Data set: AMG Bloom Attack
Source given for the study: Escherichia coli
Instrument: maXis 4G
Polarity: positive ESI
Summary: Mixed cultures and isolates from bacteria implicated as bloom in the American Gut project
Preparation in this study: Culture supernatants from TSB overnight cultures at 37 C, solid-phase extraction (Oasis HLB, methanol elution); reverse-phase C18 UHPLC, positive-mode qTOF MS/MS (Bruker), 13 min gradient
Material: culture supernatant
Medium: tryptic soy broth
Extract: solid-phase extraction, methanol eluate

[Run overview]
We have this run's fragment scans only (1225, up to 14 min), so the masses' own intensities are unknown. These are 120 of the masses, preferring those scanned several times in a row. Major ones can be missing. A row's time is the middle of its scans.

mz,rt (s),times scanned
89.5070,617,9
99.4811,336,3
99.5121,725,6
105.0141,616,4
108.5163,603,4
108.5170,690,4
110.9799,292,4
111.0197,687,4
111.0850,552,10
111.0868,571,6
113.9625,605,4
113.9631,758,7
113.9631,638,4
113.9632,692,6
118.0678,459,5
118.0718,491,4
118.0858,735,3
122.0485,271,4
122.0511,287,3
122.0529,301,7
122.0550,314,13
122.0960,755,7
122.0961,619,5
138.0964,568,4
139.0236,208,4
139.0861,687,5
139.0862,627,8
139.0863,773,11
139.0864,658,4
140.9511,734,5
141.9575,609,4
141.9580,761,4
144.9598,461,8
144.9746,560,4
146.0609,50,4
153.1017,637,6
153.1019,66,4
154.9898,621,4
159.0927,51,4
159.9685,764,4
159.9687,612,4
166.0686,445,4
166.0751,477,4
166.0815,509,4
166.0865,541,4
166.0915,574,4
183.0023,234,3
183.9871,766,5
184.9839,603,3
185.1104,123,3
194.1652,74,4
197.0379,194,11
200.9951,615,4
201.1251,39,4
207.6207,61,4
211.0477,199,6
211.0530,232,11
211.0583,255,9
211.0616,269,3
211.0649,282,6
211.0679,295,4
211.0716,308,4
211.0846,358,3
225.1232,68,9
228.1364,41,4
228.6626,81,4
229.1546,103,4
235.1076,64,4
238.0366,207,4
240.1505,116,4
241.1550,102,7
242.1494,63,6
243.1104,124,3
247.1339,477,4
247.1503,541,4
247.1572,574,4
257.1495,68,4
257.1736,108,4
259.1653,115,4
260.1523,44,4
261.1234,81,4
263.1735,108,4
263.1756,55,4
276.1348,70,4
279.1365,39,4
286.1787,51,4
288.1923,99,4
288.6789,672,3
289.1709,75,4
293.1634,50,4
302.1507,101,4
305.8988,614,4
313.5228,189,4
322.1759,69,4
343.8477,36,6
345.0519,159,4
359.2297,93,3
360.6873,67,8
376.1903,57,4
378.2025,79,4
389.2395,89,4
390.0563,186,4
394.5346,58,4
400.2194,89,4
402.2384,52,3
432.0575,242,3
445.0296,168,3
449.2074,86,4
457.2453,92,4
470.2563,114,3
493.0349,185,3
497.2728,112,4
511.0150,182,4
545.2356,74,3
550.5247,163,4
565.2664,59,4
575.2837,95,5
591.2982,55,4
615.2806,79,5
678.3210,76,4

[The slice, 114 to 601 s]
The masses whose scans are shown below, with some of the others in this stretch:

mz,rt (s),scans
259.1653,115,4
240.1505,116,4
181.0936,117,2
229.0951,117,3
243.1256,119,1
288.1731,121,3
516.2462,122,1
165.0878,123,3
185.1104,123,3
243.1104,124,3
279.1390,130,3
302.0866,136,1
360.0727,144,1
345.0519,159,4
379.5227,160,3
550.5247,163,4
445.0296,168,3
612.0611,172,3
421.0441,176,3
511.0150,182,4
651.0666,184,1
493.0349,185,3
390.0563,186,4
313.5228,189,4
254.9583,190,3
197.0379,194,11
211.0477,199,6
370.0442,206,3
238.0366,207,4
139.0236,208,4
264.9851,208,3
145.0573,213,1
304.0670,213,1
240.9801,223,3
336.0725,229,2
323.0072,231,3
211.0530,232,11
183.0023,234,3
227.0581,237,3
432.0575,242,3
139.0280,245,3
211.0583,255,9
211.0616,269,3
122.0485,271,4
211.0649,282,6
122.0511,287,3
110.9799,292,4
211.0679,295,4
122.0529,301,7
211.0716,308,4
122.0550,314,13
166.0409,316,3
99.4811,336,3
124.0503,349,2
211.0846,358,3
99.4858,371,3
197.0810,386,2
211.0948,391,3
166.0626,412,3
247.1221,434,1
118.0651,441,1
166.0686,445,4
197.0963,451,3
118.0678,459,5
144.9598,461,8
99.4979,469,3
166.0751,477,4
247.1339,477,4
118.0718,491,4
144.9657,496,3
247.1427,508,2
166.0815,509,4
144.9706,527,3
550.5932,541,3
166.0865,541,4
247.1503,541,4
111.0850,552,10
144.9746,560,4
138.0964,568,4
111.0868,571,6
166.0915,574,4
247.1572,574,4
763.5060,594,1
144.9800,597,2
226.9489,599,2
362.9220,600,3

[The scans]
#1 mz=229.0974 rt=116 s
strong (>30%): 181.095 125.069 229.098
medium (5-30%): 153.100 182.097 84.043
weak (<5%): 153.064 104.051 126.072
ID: Ion formula probably C13H13N2O2+. This spectrum alone may not be enough to confirm it. Some main peaks are unassigned, so the spectrum may be mixed.

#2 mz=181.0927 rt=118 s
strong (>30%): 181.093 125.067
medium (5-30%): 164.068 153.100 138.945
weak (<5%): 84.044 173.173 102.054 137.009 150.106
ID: Candidate ion formulas, none certain: C4H13N4O4+ 0.57. Top candidate: [M+H]+ of C4H12N4O4. By mass alone: 102.054 C4H8NO2+.

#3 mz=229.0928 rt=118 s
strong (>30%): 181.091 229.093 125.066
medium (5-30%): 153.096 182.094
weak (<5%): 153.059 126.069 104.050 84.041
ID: Candidate ion formulas, none certain: C8H13N4O4+ 0.58. Top candidate: [M+H]+ of C8H12N4O4.

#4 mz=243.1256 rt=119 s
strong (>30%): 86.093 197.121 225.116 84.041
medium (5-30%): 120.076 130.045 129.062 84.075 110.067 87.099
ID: Neutral losses: H2O to 225.116, CH2O2 to 197.121.

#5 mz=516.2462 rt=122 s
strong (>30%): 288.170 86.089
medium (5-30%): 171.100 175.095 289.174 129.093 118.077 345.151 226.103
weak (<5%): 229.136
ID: Ion formula probably C22H38N5O7S+. This ion alone may not settle the call.
Peak assignments: 288.170 = C16H22N3O2+; 229.136 = C11H21N2OS+; 226.103 = C6H16N3O6+

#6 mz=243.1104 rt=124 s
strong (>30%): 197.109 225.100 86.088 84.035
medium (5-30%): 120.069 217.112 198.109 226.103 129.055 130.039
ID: Ion formula probably C14H15N2O2+.
Peak assignments: 225.100 = C14H13N2O+ (H2O lost); 197.109 = C13H13N2+ (CH2O2 lost)

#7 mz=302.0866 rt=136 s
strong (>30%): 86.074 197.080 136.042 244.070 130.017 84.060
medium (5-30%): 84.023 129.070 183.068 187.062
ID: By mass alone: 129.070 C10H9+.

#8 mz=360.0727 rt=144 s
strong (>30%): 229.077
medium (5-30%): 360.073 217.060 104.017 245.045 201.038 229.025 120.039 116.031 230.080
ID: No confident match or formula.

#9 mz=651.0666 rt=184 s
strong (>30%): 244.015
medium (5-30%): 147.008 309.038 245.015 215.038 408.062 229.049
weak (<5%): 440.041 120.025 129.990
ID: Unknown.

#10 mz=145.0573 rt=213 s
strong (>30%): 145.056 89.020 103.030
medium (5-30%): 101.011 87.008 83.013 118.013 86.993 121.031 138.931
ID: Not annotated.

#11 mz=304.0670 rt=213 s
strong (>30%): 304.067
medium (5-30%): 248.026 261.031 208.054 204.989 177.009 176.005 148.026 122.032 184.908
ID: Not annotated.

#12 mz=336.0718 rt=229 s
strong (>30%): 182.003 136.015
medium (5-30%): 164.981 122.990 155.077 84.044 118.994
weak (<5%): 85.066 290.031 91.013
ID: Candidate ion formulas, none certain: C16H18NO3S2+ 0.40.

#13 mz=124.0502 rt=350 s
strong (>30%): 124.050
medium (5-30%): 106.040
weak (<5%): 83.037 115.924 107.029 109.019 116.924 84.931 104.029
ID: Likely formula C5H5N3O ([M+H]+, ion C5H6N3O+).
Chance of each structure for C5H5N3O [M+H]+: Pyrazinamide, NC(=O)c1cnccn1, p=19%; 6-methanimidoyl-1H-pyrimidin-2-one, N=Cc1ccnc(=O)[nH]1, p=3%; N=c1nccc[nH]c1=O (in silico), p=3%; not listed, p=75%
Peak assignments: 124.050 = precursor; 106.040 = C5H4N3+ (H2O lost)

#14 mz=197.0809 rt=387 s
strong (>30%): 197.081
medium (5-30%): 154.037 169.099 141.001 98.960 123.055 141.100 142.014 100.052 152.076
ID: Unassigned.

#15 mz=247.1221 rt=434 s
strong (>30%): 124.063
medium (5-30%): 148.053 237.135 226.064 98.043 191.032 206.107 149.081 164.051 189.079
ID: Possibly a dimer of the ion at 124.063. Candidate ion formulas, none certain: C9H19N4O2S+ 0.16.

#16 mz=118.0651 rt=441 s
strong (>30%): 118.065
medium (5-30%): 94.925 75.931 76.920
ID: Ion formula probably C8H8N+.

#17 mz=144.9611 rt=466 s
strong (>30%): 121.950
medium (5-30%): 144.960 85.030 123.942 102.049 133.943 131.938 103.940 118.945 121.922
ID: Reads as inorganic or metal-containing ion.

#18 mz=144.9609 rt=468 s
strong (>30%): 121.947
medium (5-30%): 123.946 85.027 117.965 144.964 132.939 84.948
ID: Reads as inorganic or metal-containing ion.

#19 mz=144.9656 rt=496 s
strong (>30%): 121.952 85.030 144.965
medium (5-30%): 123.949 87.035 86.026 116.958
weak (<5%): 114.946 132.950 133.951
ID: Reads as inorganic or metal-containing ion.

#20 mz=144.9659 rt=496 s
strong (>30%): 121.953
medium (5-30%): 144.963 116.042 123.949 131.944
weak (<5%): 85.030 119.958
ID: Reads as inorganic or metal-containing ion.

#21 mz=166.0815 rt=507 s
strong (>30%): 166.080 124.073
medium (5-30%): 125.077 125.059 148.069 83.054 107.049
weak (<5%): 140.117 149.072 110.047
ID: Neutral losses: H2O to 148.069.

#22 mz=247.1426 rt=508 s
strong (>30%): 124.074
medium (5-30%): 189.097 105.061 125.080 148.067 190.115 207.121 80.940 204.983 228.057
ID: The ion is C12H20N2NaO2+. This ion alone may not settle the call.

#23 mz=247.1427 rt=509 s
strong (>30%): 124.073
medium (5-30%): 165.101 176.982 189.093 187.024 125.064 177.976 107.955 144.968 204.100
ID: Ion formula probably C12H20N2NaO2+. This ion alone may not settle the call.
Peak assignments: 204.100 = C10H15NNaO2+ (C2H5N lost); 124.073 = C5H11NNaO+

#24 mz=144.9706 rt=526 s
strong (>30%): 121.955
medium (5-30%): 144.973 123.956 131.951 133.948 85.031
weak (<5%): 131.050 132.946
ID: Reads as inorganic or metal-containing ion.

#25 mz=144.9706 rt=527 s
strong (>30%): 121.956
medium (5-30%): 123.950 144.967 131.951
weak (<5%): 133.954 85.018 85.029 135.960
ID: Reads as inorganic or metal-containing ion.

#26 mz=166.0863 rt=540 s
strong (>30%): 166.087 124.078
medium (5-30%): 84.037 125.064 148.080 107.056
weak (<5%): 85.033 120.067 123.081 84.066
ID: The ion is C9H12NO2+. This scan alone may not settle the call.

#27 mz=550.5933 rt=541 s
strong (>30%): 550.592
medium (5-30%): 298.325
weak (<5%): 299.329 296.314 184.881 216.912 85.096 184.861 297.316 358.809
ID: Candidate ion formulas, none certain: C37H76NO+ 0.28.

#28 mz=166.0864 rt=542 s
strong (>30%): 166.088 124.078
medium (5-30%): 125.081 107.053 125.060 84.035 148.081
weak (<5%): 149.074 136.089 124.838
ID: Ion formula probably C9H12NO2+. This scan alone may not settle the call.

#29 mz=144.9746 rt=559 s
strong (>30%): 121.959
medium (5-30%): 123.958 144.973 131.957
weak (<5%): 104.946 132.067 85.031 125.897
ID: Reads as inorganic or metal-containing ion.

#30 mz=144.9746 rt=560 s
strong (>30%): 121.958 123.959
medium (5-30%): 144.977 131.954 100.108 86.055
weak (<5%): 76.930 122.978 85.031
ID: Reads as inorganic or metal-containing ion.

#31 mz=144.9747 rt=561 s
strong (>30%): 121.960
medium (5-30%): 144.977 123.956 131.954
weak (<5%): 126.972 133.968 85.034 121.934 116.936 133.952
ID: Reads as inorganic or metal-containing ion.

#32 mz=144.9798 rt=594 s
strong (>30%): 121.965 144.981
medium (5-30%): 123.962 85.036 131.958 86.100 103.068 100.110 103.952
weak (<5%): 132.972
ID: Reads as inorganic or metal-containing ion.

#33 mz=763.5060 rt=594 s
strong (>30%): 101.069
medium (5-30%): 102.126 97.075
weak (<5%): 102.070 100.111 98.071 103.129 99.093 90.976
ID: By mass alone: 102.126 C6H16N+, 101.069 C4H9N2O+.

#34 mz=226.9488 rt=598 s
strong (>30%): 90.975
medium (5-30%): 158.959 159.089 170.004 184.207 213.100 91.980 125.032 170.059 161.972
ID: Reads as salt cluster ion. This scan alone may not settle the call.

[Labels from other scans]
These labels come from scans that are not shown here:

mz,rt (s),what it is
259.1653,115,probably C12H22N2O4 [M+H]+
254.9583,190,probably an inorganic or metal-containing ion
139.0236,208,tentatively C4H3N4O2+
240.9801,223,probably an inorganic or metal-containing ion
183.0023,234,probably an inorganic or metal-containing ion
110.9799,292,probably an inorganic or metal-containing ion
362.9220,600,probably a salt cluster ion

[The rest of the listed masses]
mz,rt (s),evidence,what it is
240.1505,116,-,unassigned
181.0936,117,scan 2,unassigned
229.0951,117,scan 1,tentatively C13H13N2O2+ (the spectrum may be mixed)
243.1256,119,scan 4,unassigned
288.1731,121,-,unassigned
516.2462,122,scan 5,tentatively C22H38N5O7S+
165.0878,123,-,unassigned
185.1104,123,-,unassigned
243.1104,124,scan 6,tentatively C14H15N2O2+
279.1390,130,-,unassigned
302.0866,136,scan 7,unassigned
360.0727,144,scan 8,unassigned
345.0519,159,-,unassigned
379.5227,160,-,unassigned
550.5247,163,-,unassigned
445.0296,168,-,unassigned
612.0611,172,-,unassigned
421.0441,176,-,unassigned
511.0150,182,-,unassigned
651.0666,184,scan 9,unassigned
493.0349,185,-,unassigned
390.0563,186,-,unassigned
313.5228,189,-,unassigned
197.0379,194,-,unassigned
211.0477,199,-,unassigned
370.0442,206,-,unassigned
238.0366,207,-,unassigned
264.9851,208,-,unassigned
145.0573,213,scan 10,unassigned
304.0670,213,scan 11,unassigned
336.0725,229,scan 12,unassigned
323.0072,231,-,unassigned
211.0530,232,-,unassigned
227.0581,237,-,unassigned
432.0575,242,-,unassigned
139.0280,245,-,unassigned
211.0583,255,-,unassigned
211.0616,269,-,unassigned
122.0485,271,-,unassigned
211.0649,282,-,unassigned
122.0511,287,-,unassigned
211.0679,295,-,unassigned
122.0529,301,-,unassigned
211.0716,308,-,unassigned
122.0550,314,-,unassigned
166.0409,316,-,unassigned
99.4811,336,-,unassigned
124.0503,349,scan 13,probably C5H5N3O [M+H]+
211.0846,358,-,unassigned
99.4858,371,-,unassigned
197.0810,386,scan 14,unassigned
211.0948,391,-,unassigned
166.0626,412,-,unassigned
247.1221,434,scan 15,unassigned
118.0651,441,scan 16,tentatively C8H8N+
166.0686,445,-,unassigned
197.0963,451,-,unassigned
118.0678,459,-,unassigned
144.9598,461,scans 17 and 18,probably an inorganic or metal-containing ion
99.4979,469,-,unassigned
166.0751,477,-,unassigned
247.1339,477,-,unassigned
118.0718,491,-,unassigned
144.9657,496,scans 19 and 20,probably an inorganic or metal-containing ion
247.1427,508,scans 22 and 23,probably C12H20N2NaO2+
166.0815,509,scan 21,unassigned
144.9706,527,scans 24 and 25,probably an inorganic or metal-containing ion
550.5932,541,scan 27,unassigned
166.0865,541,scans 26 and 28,probably C9H12NO2+
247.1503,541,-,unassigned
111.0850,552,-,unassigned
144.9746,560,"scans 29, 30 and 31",probably an inorganic or metal-containing ion
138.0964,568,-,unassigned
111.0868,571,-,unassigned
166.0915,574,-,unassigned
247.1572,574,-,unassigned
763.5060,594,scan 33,unassigned
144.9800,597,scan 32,probably an inorganic or metal-containing ion
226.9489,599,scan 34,probably a salt cluster ion